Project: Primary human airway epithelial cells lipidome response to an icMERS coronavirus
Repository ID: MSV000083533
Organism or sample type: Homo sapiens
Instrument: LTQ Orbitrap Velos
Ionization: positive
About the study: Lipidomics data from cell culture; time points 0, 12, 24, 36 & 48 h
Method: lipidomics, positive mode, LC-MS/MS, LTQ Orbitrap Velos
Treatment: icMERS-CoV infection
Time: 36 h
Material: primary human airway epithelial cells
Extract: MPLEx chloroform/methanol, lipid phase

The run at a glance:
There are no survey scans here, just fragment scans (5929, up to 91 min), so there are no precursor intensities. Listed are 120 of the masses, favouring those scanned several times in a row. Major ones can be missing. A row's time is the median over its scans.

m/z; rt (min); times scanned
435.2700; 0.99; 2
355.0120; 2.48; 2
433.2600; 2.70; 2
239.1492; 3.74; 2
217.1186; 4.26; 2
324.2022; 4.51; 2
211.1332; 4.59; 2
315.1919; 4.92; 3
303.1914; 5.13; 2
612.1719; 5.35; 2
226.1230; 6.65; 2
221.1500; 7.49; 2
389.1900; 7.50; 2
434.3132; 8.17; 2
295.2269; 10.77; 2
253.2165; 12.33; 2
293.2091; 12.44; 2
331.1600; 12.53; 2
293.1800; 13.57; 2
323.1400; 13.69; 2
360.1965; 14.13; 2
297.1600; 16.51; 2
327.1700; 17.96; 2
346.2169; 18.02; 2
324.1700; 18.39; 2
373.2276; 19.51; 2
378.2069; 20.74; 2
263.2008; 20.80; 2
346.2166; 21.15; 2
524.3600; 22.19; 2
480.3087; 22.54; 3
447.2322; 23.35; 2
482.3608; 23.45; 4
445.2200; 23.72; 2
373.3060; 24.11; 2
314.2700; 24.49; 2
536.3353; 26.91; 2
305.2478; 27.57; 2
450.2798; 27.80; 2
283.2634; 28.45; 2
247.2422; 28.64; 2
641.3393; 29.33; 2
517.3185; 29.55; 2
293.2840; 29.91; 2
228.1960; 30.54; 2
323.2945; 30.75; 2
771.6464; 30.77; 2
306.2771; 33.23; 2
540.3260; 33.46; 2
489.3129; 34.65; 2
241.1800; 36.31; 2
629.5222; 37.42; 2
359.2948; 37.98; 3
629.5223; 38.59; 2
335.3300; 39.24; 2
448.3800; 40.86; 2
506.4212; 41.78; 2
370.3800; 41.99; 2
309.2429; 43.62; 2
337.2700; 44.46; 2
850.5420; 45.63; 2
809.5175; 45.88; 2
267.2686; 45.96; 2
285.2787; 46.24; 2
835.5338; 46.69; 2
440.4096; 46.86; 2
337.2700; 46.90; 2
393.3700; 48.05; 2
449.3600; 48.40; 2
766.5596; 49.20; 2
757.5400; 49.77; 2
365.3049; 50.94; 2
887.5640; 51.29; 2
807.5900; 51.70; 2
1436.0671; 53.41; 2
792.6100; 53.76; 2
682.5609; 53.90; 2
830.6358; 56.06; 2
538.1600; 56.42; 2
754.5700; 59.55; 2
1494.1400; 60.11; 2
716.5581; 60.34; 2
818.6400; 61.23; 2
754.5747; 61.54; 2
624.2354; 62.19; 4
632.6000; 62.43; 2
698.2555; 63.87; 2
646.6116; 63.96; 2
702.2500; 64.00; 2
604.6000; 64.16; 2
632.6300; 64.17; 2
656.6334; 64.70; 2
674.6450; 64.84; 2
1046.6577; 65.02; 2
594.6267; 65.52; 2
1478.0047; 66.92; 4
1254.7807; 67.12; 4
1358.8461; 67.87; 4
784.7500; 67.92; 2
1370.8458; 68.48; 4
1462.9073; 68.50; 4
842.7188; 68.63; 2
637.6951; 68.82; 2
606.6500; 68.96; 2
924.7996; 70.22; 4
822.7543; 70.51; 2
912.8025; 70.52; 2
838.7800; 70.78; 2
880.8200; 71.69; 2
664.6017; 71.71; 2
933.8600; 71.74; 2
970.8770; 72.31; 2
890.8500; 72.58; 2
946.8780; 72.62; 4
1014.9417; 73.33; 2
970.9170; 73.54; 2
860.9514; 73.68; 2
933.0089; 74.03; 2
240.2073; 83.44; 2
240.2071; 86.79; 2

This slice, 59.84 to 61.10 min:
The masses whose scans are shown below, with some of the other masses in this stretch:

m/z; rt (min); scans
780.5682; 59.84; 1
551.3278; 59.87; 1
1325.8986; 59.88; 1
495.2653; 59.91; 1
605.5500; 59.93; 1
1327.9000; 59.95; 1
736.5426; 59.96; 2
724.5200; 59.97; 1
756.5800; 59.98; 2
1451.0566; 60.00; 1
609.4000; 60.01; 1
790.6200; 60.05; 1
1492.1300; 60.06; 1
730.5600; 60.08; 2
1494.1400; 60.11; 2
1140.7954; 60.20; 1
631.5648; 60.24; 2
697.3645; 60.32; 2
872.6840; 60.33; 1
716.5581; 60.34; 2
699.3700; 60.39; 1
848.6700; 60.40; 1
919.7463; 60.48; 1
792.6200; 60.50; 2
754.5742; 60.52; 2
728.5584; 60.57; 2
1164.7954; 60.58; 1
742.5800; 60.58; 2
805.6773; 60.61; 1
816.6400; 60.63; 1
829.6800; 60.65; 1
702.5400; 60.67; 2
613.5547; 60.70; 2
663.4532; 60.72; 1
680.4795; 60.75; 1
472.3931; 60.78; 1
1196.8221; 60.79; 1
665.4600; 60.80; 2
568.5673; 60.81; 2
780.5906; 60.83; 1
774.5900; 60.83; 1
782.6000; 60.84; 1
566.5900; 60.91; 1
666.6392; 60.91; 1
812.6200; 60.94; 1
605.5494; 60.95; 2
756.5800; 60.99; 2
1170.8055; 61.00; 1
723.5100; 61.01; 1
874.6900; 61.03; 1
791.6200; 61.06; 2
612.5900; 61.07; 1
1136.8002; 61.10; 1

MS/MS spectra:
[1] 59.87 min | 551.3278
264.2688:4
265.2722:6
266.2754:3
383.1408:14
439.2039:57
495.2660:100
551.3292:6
[M+H]+ of C34H47O4P; best candidate, uncertain: bis(2,4-ditert-butylphenyl) phenyl phosphate, CC(C)(C)c1ccc(OP(=O)(Oc2ccccc2)Oc2ccc(C(C)(C)C)cc2C(C)(C)C)c(C(C)(C)C)c1. Confidence 0.54. Class: Organic phosphoric acids and derivatives.
Annotated peaks:
- 551.3292 = C34H48O4P+ (precursor)
- 495.2660 = C30H40O4P+ (loss of C4H8)
- 439.2039 = C26H32O4P+
- 383.1408 = C22H24O4P+
Possible structures for C34H47O4P [M+H]+ (probability):
- bis(2,4-ditert-butylphenyl) phenyl phosphate, CC(C)(C)c1ccc(OP(=O)(Oc2ccccc2)Oc2ccc(C(C)(C)C)cc2C(C)(C)C)c(C(C)(C)C)c1, p=0.54
- something else, p=0.46

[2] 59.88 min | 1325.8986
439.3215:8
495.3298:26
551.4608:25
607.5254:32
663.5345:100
Ion formula probably C84H127O8P2+. Another ion of the same compound would help confirm this. Some main peaks are unassigned, so the spectrum may be mixed.

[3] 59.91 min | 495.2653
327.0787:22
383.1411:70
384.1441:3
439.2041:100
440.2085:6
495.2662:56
[M+H]+ of C30H39O4P; best candidate, uncertain: tris(4-tert-butylphenyl) phosphate, CC(C)(C)c1ccc(OP(=O)(Oc2ccc(C(C)(C)C)cc2)Oc2ccc(C(C)(C)C)cc2)cc1. Confidence 0.54. Class: Organic phosphoric acids and derivatives.
Annotated peaks:
- 495.2662 = C30H40O4P+ (precursor)
- 439.2041 = C26H32O4P+ (loss of C4H8)
- 383.1411 = C22H24O4P+
- 327.0787 = C18H16O4P+
Possible structures for C30H39O4P [M+H]+ (probability):
- tris(4-tert-butylphenyl) phosphate, CC(C)(C)c1ccc(OP(=O)(Oc2ccc(C(C)(C)C)cc2)Oc2ccc(C(C)(C)C)cc2)cc1, p=0.54
- Tris(tert-butylphenyl) phosphate, CC(C)(C)c1ccccc1OP(=O)(Oc1ccccc1C(C)(C)C)Oc1ccccc1C(C)(C)C, p=0.09
- tris[4-(2-methylpropyl)phenyl] phosphate, CC(C)Cc1ccc(OP(=O)(Oc2ccc(CC(C)C)cc2)Oc2ccc(CC(C)C)cc2)cc1, p=0.06
- something else, p=0.31

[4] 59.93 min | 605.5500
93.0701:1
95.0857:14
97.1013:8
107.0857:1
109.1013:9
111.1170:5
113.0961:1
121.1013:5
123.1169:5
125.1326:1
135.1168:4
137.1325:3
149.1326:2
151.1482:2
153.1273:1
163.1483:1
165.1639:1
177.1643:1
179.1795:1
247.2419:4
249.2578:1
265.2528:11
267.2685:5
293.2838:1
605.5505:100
Ion C39H73O4+, likely [M+H-H2O]+ of C39H74O5; structure open. Confidence 0.95.
Annotated peaks:
- 605.5505 = C39H73O4+ (precursor)
- 293.2838 = C20H37O+
- 267.2685 = C18H35O+
- 265.2528 = C18H33O+
- 249.2578 = C18H33+
- 247.2419 = C18H31+
- 179.1795 = C13H23+
- 165.1639 = C12H21+
- 163.1483 = C12H19+
- 153.1273 = C10H17O+
- 151.1482 = C11H19+
- 149.1326 = C11H17+
- 137.1325 = C10H17+
- 135.1168 = C10H15+
- 125.1326 = C9H17+
- 123.1169 = C9H15+
- 121.1013 = C9H13+
- 113.0961 = C7H13O+
- 111.1170 = C8H15+
- 109.1013 = C8H13+
- 107.0857 = C8H11+
- 97.1013 = C7H13+
- 95.0857 = C7H11+
- 93.0701 = C7H9+

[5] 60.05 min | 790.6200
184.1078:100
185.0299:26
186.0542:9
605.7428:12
Ion formula probably C47H84NO8+. A better scan would help confirm this.

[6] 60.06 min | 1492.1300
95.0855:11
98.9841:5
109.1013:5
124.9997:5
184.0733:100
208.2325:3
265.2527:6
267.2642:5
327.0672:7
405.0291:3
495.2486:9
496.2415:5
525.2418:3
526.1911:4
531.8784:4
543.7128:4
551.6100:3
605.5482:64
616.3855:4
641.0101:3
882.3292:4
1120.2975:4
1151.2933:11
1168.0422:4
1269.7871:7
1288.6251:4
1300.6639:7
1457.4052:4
Small ions: 109.1013 C8H13+, 95.0855 C7H11+.

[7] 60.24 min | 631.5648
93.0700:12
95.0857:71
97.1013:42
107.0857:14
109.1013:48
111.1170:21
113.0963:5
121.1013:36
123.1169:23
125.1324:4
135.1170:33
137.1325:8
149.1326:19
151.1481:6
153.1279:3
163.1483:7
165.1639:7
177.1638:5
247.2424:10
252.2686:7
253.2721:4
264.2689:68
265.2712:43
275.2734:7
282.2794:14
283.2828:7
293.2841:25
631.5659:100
Ion formula probably C41H75O4+.
Annotated peaks:
- 631.5659 = C41H75O4+ (precursor)
- 293.2841 = C20H37O+
- 275.2734 = C20H35+
- 247.2424 = C18H31+
- 177.1638 = C13H21+
- 165.1639 = C12H21+
- 163.1483 = C12H19+
- 153.1279 = C10H17O+
- 151.1481 = C11H19+
- 149.1326 = C11H17+
- 137.1325 = C10H17+
- 135.1170 = C10H15+
- 125.1324 = C9H17+
- 123.1169 = C9H15+
- 121.1013 = C9H13+
- 113.0963 = C7H13O+
- 111.1170 = C8H15+
- 109.1013 = C8H13+
- 107.0857 = C8H11+
- 97.1013 = C7H13+
- 95.0857 = C7H11+
- 93.0700 = C7H9+

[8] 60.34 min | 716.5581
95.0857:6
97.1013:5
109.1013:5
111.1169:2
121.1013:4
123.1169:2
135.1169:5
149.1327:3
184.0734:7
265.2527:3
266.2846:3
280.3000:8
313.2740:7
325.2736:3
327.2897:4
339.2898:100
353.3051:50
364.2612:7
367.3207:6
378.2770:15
Ion C40H79NO7P+, likely [M+H]+ of C40H78NO7P; structure open. Confidence 1.00. Class: Glycerophospholipids.
Annotated peaks:
- 378.2770 = C19H41NO4P+
- 367.3207 = C23H43O3+
- 364.2612 = C18H39NO4P+
- 353.3051 = C22H41O3+
- 339.2898 = C21H39O3+
- 327.2897 = C20H39O3+
- 313.2740 = C19H37O3+
- 280.3000 = C19H38N+
- 184.0734 = C5H15NO4P+
- 135.1169 = C10H15+
- 121.1013 = C9H13+
- 109.1013 = C8H13+
- 97.1013 = C7H13+
- 95.0857 = C7H11+

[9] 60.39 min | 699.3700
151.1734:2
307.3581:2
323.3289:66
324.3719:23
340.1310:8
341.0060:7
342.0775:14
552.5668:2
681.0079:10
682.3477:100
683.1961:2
Candidate ion formulas, none certain: C41H49F2N4O4+, score 0.42; C38H50F3N4O5+, score 0.35.

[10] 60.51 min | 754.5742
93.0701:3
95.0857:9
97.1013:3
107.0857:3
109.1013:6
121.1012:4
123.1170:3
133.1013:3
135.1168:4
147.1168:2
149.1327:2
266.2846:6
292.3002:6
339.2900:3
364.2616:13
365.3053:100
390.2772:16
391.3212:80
Composition C43H81NO7P+; not identified further. Confidence 1.00. Class: Glycerophospholipids.
Annotated peaks:
- 391.3212 = C25H43O3+
- 365.3053 = C23H41O3+
- 292.3002 = C20H38N+
- 266.2846 = C18H36N+
- 121.1012 = C9H13+
- 109.1013 = C8H13+
- 95.0857 = C7H11+

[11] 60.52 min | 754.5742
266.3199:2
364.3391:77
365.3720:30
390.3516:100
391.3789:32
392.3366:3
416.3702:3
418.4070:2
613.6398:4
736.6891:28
Composition C43H81NO7P+; not identified further. A better scan would help confirm this. Some main peaks are unassigned, so the spectrum may be mixed.

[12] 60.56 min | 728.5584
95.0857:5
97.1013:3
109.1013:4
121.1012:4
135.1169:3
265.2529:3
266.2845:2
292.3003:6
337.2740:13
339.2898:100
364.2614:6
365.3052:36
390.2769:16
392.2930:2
Ion C41H79NO7P+, likely [M+H]+ of C41H78NO7P; structure open. Confidence 0.99.
Annotated peaks:
- 390.2769 = C20H41NO4P+
- 365.3052 = C23H41O3+
- 364.2614 = C18H39NO4P+
- 339.2898 = C21H39O3+
- 337.2740 = C21H37O3+
- 292.3003 = C20H38N+
- 95.0857 = C7H11+

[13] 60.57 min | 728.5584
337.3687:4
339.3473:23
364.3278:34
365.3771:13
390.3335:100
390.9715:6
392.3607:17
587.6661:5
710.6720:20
Composition C41H79NO7P+; not identified further. A better scan would help confirm this.

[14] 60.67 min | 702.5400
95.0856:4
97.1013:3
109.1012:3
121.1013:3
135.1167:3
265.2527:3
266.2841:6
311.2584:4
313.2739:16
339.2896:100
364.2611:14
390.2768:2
Ion C39H77NO7P+, likely [M+H]+ of C39H76NO7P; structure open. Confidence 0.99. Class: Glycerophospholipids.
Annotated peaks:
- 364.2611 = C18H39NO4P+
- 339.2896 = C21H39O3+
- 313.2739 = C19H37O3+
- 311.2584 = C19H35O3+
- 266.2841 = C18H36N+

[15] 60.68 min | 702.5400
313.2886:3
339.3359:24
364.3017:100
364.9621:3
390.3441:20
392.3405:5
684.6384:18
Ion C39H77NO7P+, likely [M+H]+ of C39H76NO7P; structure open. Confidence 0.92. Class: Glycerophospholipids. A better scan would help confirm this.
Annotated peaks:
- 364.3017 = C26H38N+

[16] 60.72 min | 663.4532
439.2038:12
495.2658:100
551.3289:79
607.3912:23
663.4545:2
Likely Tris(2,4-di-tert-butylphenyl)phosphate, CC(C)(C)c1ccc(OP(=O)(Oc2ccc(C(C)(C)C)cc2C(C)(C)C)Oc2ccc(C(C)(C)C)cc2C(C)(C)C)c(C(C)(C)C)c1 (C42H63O4P, [M+H]+). Confidence 0.80. Class: Organic phosphoric acids and derivatives.
Annotated peaks:
- 663.4545 = C42H64O4P+ (precursor)
- 607.3912 = C38H56O4P+ (loss of C4H8)
- 551.3289 = C34H48O4P+
- 495.2658 = C30H40O4P+
- 439.2038 = C26H32O4P+
Possible structures for C42H63O4P [M+H]+ (probability):
- Tris(2,4-di-tert-butylphenyl)phosphate, CC(C)(C)c1ccc(OP(=O)(Oc2ccc(C(C)(C)C)cc2C(C)(C)C)Oc2ccc(C(C)(C)C)cc2C(C)(C)C)c(C(C)(C)C)c1, p=0.80
- tris(3,5-ditert-butylphenyl) phosphate, CC(C)(C)c1cc(OP(=O)(Oc2cc(C(C)(C)C)cc(C(C)(C)C)c2)Oc2cc(C(C)(C)C)cc(C(C)(C)C)c2)cc(C(C)(C)C)c1, p=0.04
- something else, p=0.16

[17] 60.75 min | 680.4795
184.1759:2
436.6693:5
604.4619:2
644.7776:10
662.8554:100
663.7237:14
Ion formula probably C42H67NO4P+. Another ion of the same compound would help confirm this. Some main peaks are unassigned, so the spectrum may be mixed.

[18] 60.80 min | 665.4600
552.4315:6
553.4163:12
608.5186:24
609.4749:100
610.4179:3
Composition C42H64O4P+; not identified further. What was isolated is the M+2 isotope of that ion.

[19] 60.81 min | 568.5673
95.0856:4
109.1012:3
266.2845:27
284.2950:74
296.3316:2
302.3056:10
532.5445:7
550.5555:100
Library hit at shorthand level: Cer 36:0;O2 | C36H73NO3 | [M+H]+. Belongs to ceramide.
Annotated peaks:
- 550.5555 = C36H72NO2+ (loss of H2O)
- 532.5445 = C36H70NO+ (loss of 2 H2O)
- 302.3056 = C18H40NO2+
- 284.2950 = C18H38NO+
- 266.2845 = C18H36N+
- 109.1012 = C8H13+
- 95.0856 = C7H11+

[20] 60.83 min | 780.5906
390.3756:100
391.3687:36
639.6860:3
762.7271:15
A weak lead: PE 40:3, C45H84NO8P, [M+H-H2O]+. A better scan would help confirm this. Confidence 0.68.
Annotated peaks:
- 390.3756 = C26H48NO+

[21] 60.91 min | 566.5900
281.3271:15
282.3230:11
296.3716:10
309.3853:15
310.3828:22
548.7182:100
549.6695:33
Reads as inorganic or metal-containing ion. Confidence 0.80.

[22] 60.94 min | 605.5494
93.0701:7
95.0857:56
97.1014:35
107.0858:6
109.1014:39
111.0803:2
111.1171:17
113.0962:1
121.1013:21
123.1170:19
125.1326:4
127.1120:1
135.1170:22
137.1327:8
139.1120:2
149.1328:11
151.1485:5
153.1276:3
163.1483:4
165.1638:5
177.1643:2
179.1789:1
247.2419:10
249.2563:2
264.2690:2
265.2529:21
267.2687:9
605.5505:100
Ion C39H73O4+, likely [M+H-H2O]+ of C39H74O5; structure open. Confidence 0.95. Class: Glycerolipids.
Annotated peaks:
- 605.5505 = C39H73O4+ (precursor)
- 267.2687 = C18H35O+
- 265.2529 = C18H33O+
- 247.2419 = C18H31+
- 165.1638 = C12H21+
- 163.1483 = C12H19+
- 153.1276 = C10H17O+
- 151.1485 = C11H19+
- 149.1328 = C11H17+
- 137.1327 = C10H17+
- 135.1170 = C10H15+
- 125.1326 = C9H17+
- 123.1170 = C9H15+
- 121.1013 = C9H13+
- 111.1171 = C8H15+
- 109.1014 = C8H13+
- 107.0858 = C8H11+
- 97.1014 = C7H13+
- 95.0857 = C7H11+
- 93.0701 = C7H9+

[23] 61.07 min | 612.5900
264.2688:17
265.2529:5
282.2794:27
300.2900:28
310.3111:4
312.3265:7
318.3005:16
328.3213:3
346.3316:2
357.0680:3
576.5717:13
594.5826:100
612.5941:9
Ion C38H78NO4+, likely [M+H]+ of C38H77NO4; structure open. Confidence 1.00. Class: Sphingolipids.
Annotated peaks:
- 612.5941 = C38H78NO4+ (precursor)
- 594.5826 = C38H76NO3+ (loss of H2O)
- 576.5717 = C38H74NO2+ (loss of 2 H2O)
- 318.3005 = C18H40NO3+
- 312.3265 = C20H42NO+
- 300.2900 = C18H38NO2+
- 282.2794 = C18H36NO+
- 265.2529 = C18H33O+
- 264.2688 = C18H34N+

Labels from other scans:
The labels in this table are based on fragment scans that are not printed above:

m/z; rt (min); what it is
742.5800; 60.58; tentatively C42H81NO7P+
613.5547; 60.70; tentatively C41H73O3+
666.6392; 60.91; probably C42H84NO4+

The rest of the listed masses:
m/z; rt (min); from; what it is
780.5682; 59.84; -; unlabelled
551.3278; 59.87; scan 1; tentatively bis(2,4-ditert-butylphenyl) phenyl phosphate, C34H47O4P [M+H]+, usually a lab contaminant
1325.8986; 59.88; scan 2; tentatively C84H127O8P2+ (the spectrum may be mixed)
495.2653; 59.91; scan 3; tentatively tris(4-tert-butylphenyl) phosphate, C30H39O4P [M+H]+, usually a lab contaminant
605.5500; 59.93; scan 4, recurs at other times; probably C39H74O5 [M+H-H2O]+ (perhaps background, or a peak's tail)
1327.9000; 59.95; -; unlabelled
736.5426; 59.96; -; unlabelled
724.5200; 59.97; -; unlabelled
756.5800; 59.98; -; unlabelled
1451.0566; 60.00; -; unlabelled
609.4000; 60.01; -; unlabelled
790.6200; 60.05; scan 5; tentatively C47H84NO8+
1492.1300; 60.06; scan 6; unlabelled
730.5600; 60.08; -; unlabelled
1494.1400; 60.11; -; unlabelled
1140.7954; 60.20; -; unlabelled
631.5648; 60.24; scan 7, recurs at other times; tentatively C41H75O4+ (perhaps background, or a peak's tail)
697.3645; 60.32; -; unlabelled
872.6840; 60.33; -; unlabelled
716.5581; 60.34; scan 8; probably C40H78NO7P [M+H]+
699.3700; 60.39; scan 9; unlabelled
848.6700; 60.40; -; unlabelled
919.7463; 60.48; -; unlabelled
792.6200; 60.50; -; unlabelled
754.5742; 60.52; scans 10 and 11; C43H81NO7P+
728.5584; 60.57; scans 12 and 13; probably C41H78NO7P [M+H]+
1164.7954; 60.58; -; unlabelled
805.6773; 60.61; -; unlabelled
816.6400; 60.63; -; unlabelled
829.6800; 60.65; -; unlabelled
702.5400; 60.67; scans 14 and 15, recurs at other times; probably C39H76NO7P [M+H]+ (perhaps background, or a peak's tail)
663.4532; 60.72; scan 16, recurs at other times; likely Tris(2,4-di-tert-butylphenyl)phosphate, C42H63O4P [M+H]+, usually a lab contaminant (perhaps background, or a peak's tail)
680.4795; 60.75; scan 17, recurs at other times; tentatively C42H67NO4P+ (the spectrum may be mixed) (perhaps background, or a peak's tail)
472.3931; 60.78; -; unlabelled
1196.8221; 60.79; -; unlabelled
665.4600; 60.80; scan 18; perhaps an isotope peak of C42H64O4P+
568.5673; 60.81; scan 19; putatively Cer 36:0;O2, C36H73NO3 [M+H]+
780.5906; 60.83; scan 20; tentatively PE 40:3, C45H84NO8P [M+H-H2O]+
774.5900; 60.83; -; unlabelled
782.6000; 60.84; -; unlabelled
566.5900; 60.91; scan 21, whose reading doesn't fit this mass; unlabelled
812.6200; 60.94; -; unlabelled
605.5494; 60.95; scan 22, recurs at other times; probably C39H74O5 [M+H-H2O]+ (perhaps background, or a peak's tail)
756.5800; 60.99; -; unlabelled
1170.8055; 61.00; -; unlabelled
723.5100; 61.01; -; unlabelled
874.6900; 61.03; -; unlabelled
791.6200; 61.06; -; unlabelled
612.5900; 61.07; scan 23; probably C38H77NO4 [M+H]+
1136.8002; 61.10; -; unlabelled